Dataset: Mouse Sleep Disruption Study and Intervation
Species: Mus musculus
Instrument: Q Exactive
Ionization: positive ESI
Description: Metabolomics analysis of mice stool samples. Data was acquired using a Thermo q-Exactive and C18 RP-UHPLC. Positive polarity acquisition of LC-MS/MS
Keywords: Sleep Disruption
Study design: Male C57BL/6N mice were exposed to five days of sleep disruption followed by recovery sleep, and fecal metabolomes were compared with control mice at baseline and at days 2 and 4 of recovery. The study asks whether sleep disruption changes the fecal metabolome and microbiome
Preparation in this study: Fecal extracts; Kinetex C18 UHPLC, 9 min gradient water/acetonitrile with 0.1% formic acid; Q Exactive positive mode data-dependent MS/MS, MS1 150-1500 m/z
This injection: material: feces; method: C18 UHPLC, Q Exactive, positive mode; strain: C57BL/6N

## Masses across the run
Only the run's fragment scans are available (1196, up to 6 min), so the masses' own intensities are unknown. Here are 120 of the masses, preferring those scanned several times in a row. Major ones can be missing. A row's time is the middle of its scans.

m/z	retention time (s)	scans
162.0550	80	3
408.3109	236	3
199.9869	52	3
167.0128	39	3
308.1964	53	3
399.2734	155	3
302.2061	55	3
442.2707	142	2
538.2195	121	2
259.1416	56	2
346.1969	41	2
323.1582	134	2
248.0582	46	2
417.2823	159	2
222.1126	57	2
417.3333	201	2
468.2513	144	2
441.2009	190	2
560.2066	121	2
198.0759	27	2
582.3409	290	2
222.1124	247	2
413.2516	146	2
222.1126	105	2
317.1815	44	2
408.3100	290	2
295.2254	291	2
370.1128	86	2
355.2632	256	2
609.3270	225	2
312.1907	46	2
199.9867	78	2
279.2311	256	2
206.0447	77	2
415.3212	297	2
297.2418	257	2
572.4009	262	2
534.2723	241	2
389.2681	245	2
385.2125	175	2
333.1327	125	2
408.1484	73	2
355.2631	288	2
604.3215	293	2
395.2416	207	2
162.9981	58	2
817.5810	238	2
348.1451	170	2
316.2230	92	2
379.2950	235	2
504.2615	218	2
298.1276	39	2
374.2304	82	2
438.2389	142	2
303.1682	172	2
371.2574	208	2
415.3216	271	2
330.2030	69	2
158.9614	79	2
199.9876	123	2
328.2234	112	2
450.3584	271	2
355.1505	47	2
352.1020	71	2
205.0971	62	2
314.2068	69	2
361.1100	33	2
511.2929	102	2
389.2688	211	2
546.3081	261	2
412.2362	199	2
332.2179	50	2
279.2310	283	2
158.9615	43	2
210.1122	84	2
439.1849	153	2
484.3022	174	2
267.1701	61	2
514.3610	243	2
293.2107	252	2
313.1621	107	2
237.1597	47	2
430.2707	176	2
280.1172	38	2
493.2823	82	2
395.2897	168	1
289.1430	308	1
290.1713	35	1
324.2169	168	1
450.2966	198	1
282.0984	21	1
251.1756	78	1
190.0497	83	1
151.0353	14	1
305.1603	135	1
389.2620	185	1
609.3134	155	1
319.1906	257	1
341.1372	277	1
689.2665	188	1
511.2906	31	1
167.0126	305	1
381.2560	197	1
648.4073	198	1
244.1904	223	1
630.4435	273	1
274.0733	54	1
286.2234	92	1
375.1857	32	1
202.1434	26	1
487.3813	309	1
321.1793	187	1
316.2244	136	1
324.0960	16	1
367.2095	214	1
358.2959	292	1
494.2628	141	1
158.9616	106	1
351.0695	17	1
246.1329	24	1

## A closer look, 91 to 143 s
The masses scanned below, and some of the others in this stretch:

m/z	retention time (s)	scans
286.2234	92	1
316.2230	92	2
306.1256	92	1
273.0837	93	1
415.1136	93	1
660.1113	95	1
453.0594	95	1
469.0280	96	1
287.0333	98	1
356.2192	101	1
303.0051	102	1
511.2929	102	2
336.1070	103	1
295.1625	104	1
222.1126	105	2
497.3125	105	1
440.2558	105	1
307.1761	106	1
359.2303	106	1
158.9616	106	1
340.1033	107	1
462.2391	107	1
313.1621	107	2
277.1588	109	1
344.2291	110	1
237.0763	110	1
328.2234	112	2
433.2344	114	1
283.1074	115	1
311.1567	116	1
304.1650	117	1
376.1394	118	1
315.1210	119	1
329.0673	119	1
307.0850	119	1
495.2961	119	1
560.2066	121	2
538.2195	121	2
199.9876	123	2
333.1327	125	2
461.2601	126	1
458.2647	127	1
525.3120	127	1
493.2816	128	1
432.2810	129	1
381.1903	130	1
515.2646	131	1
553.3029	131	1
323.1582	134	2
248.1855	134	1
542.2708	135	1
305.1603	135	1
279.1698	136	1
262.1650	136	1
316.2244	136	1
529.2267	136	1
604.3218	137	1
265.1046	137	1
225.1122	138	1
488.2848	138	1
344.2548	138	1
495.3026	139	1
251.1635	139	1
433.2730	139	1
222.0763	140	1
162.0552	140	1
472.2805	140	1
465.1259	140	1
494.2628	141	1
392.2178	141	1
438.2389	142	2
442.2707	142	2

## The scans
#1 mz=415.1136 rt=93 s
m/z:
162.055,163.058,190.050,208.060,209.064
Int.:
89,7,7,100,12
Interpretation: The ion is C20H19N2O8+.

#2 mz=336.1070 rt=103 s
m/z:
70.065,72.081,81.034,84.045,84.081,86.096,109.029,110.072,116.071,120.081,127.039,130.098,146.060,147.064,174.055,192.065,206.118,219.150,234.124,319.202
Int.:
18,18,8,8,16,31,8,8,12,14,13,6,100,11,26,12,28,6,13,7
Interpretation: The ion is C16H18NO7+.
Candidates for C16H19NO8 [M+H-H2O]+, with the chance of each: 2-oxindole-3-acetyl-glucose, O=C(CC1C(=O)Nc2ccccc21)OC1OC(CO)C(O)C(O)C1O (0.08); O=C(CC1C(=O)Nc2ccccc21)OCC1OC(O)C(O)C(O)C1O (in silico) (0.05); other (0.87)

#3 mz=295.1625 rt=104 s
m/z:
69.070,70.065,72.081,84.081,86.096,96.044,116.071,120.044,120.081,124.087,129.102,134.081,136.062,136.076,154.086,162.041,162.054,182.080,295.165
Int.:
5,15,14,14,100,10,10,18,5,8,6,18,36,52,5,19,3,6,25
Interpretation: [M+H]+ of C15H22N2O4; probably H-Tyr-Leu-OH, CC(C)CC(NC(=O)C(N)Cc1ccc(O)cc1)C(=O)O or a near isomer. Likely class: Carboxylic acids and derivatives.

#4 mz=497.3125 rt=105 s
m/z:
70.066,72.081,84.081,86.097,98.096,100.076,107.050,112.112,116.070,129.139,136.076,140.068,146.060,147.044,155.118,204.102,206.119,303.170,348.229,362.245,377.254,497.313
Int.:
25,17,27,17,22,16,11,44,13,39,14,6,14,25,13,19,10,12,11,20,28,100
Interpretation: Peaks explained: 377.254 C20H33N4O3+, 147.044 C9H7O2+, 129.139 C7H17N2+, 112.112 C7H14N+, 84.081 C5H10N+, 70.066 C4H8N+. Ion C28H41N4O4+, likely [M+H]+ of C28H40N4O4; structure open.
Candidates for C28H40N4O4 [M+H]+, with the chance of each: O=C1CC(c2ccc(O)cc2)NCCCNCCCCN(C(=O)CCc2ccc(O)cc2)CCCN1 (in silico) (0.20); other (0.80)

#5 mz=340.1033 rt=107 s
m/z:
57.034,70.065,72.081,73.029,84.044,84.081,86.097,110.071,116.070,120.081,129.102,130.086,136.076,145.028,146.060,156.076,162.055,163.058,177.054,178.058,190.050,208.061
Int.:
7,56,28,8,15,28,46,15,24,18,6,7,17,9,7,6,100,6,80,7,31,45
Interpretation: Assigned ions: 177.054 C10H9O3+, 162.055 C9H8NO2+, 86.097 C5H12N+, 70.065 C4H8N+. Ion C15H18NO8+, likely [M+H]+ of C15H17NO8; structure open.

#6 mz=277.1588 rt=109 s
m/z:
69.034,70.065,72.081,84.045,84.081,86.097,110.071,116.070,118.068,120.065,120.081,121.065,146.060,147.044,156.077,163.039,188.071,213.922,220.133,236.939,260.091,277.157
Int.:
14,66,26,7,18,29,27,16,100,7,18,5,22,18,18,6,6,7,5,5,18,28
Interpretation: Ion C12H25N2O3S+, likely [M+H]+ of C12H24N2O3S; structure open.

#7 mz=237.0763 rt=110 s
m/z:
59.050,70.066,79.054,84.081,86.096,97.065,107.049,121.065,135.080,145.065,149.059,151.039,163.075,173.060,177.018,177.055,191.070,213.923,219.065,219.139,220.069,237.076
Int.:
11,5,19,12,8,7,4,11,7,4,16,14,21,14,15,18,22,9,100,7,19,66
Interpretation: Fragment formulas: 219.065 C12H11O4+, 191.070 C11H11O3+, 163.075 C10H11O2+. Level 4: C12H12O5 | [M+H]+.

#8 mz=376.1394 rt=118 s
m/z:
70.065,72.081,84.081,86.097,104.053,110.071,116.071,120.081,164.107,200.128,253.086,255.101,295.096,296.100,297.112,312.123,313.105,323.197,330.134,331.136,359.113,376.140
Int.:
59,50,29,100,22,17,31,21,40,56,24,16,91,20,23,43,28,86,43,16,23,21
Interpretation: The ion is C19H22NO7+.

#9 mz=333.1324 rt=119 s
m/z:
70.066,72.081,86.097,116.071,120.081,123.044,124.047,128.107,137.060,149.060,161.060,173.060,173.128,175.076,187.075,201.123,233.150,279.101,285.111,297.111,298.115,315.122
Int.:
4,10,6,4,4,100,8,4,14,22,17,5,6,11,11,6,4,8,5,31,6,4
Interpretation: Fragment formulas: 297.111 C18H17O4+, 187.075 C12H11O2+, 161.060 C10H9O2+, 149.060 C9H9O2+, 137.060 C8H9O2+, 123.044 C7H7O2+. Ion C18H21O6+, likely [M+H]+ of C18H20O6; structure open.

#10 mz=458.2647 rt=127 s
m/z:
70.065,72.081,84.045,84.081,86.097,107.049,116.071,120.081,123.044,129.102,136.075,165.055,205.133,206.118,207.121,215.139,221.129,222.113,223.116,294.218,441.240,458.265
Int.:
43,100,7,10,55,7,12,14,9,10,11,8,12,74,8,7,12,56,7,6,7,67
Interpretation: Ion C25H36N3O5+, likely [M+H]+ of C25H35N3O5; structure open.

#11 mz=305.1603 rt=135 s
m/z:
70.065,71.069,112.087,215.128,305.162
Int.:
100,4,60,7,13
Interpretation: Tentative composition C15H21N4O3+.
Candidates for C15H20N4O3 [M+H]+, with the chance of each: COc1cc(C=CC(=O)NC2CCCN2C(=N)N)ccc1O (in silico) (0.13); other (0.87)

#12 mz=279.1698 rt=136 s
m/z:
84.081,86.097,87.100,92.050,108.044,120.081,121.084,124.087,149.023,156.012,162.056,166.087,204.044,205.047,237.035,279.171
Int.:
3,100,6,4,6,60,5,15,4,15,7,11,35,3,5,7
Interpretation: [M+H]+ of C15H22N2O3; a weak lead is H-Ile-Phe, CCC(C)C(N)C(=O)NC(Cc1ccccc1)C(=O)O or something close to it. Likely class: Carboxylic acids and derivatives.
Candidates for C15H22N2O3 [M+H]+, with the chance of each: H-Ile-Phe, CCC(C)C(N)C(=O)NC(Cc1ccccc1)C(=O)O (0.26); H-Leu-Phe-OH, CC(C)CC(N)C(=O)NC(Cc1ccccc1)C(=O)O (0.07); other (0.67)

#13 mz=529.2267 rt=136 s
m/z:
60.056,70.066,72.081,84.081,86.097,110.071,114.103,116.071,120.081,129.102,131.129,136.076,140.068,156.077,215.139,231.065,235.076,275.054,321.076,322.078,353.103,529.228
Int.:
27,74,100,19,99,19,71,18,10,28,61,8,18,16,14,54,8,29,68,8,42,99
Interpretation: By mass alone: 131.129 C5H15N4+, 86.097 C5H12N+, 84.081 C5H10N+, 72.081 C4H10N+, 70.066 C4H8N+. No confident formula. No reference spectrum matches.

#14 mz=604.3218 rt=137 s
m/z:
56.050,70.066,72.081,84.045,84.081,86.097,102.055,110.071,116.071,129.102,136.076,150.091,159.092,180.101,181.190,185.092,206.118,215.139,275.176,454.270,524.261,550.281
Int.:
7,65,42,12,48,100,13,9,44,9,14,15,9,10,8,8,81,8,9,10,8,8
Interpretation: Tentative composition C26H46N5O11+. A better scan would help confirm this.

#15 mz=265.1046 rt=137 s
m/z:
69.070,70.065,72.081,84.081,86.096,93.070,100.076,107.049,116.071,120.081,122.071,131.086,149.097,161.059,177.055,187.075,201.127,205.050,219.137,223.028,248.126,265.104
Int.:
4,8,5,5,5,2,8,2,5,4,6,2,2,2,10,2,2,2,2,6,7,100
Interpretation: By mass alone: 116.071 C5H10NO2+, 86.096 C5H12N+, 84.081 C5H10N+, 72.081 C4H10N+, 70.065 C4H8N+. No confident formula. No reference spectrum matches.

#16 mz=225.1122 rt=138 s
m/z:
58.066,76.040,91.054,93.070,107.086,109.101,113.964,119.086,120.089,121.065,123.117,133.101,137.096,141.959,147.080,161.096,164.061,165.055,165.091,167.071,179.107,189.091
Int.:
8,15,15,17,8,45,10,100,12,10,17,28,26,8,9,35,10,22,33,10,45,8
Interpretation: Mass differences fit CH2O2 to 179.107, C2H4O2 to 165.091, CH2O2 + H2O to 161.096, C5H8O4 to 93.070. Ion C12H17O4+, likely [M+H]+ of C12H16O4; structure open.

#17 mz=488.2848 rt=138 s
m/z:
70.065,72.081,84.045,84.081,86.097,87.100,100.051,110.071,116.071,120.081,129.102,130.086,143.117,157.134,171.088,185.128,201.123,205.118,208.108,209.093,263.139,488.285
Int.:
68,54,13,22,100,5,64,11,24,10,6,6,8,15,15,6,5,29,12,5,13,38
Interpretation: By mass alone: 116.071 C5H10NO2+, 86.097 C5H12N+, 84.081 C5H10N+, 72.081 C4H10N+, 70.065 C4H8N+. No confident formula. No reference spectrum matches.

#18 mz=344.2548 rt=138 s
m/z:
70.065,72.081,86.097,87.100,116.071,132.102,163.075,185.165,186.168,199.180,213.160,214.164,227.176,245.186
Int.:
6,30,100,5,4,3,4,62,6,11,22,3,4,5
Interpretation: Ion C17H34N3O4+, likely [M+H]+ of C17H33N3O4; structure open.
Candidates for C17H33N3O4 [M+H]+, with the chance of each: Val-Ile-Ile, CCC(C)C(NC(=O)C(NC(=O)C(N)C(C)C)C(C)CC)C(=O)O (0.06); Val-Ile-Leu, CCC(C)C(NC(=O)C(N)C(C)C)C(=O)NC(CC(C)C)C(=O)O (0.04); Val-Leu-Ile, CCC(C)C(NC(=O)C(CC(C)C)NC(=O)C(N)C(C)C)C(=O)O (0.03); other (0.87)

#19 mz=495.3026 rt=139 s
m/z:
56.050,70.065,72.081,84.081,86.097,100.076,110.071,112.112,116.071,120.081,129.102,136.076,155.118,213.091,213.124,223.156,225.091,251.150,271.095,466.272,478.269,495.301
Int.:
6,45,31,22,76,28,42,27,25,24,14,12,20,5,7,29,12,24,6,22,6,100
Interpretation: By mass alone: 116.071 C5H10NO2+, 112.112 C7H14N+, 86.097 C5H12N+, 72.081 C4H10N+, 70.065 C4H8N+. No confident formula. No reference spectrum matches.

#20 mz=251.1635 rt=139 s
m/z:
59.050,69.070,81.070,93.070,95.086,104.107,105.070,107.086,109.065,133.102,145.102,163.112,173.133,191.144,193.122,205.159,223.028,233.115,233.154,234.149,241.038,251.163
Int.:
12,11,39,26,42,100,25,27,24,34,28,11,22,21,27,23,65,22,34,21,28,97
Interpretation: Mass differences fit H2O to 233.154, CH2O2 to 205.159, C2H4O2 to 191.144. By mass alone: 145.102 C11H13+, 133.102 C10H13+, 104.107 C5H14NO+, 95.086 C7H11+, 81.070 C6H9+. No confident formula. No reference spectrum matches.

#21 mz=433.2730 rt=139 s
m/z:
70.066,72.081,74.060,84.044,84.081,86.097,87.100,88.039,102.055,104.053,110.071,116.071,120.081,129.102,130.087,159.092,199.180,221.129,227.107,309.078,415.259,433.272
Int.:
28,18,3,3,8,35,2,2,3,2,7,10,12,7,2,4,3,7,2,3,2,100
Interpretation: By mass alone: 120.081 C8H10N+, 116.071 C5H10NO2+, 86.097 C5H12N+, 72.081 C4H10N+, 70.066 C4H8N+. No confident formula. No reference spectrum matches.

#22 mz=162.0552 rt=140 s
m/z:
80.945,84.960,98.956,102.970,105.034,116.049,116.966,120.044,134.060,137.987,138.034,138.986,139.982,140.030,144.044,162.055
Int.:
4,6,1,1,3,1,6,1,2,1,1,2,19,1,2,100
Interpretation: Tentative composition C9H8NO2+. May be an in-source fragment.

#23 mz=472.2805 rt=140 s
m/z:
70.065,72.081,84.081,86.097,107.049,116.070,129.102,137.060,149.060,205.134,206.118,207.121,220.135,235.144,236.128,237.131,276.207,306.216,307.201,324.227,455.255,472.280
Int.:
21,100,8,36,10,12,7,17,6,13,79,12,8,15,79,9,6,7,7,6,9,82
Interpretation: Fragment formulas: 236.128 C13H18NO3+, 206.118 C12H16NO2+, 86.097 C5H12N+, 72.081 C4H10N+. Ion C26H38N3O5+, likely [M+H]+ of C26H37N3O5; structure open. Likely class: Phenols.
Candidates for C26H37N3O5 [M+H]+, with the chance of each: COc1cc(CCC(=O)NCCCN(CCCCN)C(=O)CCc2ccc(O)cc2)ccc1O (in silico) (0.12); COc1cc(CCC(=O)N(CCCCN)CCCNC(=O)CCc2ccc(O)cc2)ccc1O (in silico) (0.05); other (0.83)

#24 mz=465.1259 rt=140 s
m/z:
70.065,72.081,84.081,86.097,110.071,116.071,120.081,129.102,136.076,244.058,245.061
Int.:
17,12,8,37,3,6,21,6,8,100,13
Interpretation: By mass alone: 120.081 C8H10N+, 86.097 C5H12N+, 84.081 C5H10N+, 72.081 C4H10N+, 70.065 C4H8N+. Candidate ion formulas, none certain: C20H25N4O5S2+ 0.09. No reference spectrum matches.

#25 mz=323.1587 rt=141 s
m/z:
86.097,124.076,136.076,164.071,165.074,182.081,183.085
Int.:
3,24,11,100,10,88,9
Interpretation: Fragment formulas: 182.081 C9H12NO3+, 164.071 C9H10NO2+, 136.076 C8H10NO+, 124.076 C7H10NO+. Tentative composition C16H23N2O5+.

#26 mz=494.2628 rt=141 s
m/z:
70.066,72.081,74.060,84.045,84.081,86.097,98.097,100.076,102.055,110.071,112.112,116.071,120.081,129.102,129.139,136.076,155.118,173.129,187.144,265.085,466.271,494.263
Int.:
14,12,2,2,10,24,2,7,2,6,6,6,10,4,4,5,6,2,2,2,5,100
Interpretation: Appears at about the same time as scan 23, and together they fit one molecule, C26H37N3O5, as [M+H]+ there and [M+Na]+ here. That would make the ion C26H37N3NaO5+.

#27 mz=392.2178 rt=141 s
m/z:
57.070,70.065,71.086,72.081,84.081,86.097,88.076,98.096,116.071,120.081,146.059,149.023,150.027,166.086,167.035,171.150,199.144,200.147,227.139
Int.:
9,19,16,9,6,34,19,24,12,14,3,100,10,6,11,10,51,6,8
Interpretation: Ion C20H30N3O5+, likely [M+H]+ of C20H29N3O5; structure open.

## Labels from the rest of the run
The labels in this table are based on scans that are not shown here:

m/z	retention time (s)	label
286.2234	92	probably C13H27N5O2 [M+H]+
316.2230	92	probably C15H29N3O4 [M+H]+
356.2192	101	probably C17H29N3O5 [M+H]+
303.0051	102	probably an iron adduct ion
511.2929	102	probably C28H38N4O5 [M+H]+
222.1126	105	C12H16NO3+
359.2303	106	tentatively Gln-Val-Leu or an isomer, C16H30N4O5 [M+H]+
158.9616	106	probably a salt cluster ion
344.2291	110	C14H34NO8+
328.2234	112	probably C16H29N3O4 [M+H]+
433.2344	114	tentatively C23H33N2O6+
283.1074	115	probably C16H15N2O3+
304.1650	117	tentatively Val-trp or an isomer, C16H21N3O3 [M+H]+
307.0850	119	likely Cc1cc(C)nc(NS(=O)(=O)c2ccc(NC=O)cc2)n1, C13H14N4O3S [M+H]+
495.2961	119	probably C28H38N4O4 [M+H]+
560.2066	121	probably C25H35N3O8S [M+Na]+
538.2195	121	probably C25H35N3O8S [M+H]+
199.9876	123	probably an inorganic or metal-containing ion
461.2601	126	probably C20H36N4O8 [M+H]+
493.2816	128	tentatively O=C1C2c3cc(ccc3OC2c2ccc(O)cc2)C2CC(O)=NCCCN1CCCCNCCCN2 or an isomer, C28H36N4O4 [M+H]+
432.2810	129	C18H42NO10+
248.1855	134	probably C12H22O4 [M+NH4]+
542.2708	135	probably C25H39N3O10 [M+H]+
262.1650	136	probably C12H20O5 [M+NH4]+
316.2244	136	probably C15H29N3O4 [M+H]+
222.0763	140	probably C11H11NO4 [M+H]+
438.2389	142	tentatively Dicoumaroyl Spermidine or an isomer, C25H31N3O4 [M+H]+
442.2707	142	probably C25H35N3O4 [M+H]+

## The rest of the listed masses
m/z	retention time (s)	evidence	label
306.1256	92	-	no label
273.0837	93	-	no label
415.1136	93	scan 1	C20H19N2O8+
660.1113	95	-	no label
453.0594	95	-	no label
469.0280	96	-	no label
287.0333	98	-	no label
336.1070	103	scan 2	C16H18NO7+
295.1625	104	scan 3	likely H-Tyr-Leu-OH or an isomer, C15H22N2O4 [M+H]+
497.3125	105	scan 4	probably C28H40N4O4 [M+H]+
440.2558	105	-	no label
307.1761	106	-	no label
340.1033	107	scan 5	probably C15H17NO8 [M+H]+
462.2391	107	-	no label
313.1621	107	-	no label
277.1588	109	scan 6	probably C12H24N2O3S [M+H]+
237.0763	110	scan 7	probably C12H12O5 [M+H]+
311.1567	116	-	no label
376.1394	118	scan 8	C19H22NO7+
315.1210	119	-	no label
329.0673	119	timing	probably [M+Na]+ of the molecule that gives 307.0850 (likely Cc1cc(C)nc(NS(=O)(=O)c2ccc(NC=O)cc2)n1)
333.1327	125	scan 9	probably C18H20O6 [M+H]+
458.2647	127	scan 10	probably C25H35N3O5 [M+H]+
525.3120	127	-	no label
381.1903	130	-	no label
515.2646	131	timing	probably [M+Na]+ of the molecule that gives 493.2816 (C28H36N4O4)
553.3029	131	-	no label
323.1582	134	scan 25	tentatively C16H23N2O5+
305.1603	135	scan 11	tentatively C15H21N4O3+
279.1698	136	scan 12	tentatively H-Ile-Phe or an isomer, C15H22N2O3 [M+H]+
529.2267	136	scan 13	no label
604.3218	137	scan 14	tentatively C26H46N5O11+
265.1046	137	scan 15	no label
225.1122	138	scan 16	probably C12H16O4 [M+H]+
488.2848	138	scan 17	no label
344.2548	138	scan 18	probably C17H33N3O4 [M+H]+
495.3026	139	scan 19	no label
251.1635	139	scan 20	no label
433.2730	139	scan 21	no label
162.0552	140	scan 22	tentatively C9H8NO2+
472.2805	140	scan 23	probably C26H37N3O5 [M+H]+
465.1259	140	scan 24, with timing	probably [2M+Na]+ of the molecule that gives 222.0763 (C11H11NO4)
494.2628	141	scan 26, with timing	probably [M+Na]+ of the molecule that gives 472.2805 (C26H37N3O5)
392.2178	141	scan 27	probably C20H29N3O5 [M+H]+

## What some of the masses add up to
- At 119 s, 2 masses probably come from one molecule, likely Cc1cc(C)nc(NS(=O)(=O)c2ccc(NC=O)cc2)n1 (C13H14N4O3S): 307.0850 [M+H]+ and 329.0673 [M+Na]+.
- At 128 s, 2 masses probably come from one molecule, tentatively O=C1C2c3cc(ccc3OC2c2ccc(O)cc2)C2CC(O)=NCCCN1CCCCNCCCN2 or an isomer (C28H36N4O4): 493.2816 [M+H]+ and 515.2646 [M+Na]+.
- At 140 s, 2 masses probably come from one molecule, C11H11NO4: 222.0763 [M+H]+ and 465.1259 [2M+Na]+.
- At 140 s, 2 masses probably come from one molecule, C26H37N3O5: 472.2805 [M+H]+ and 494.2628 [M+Na]+.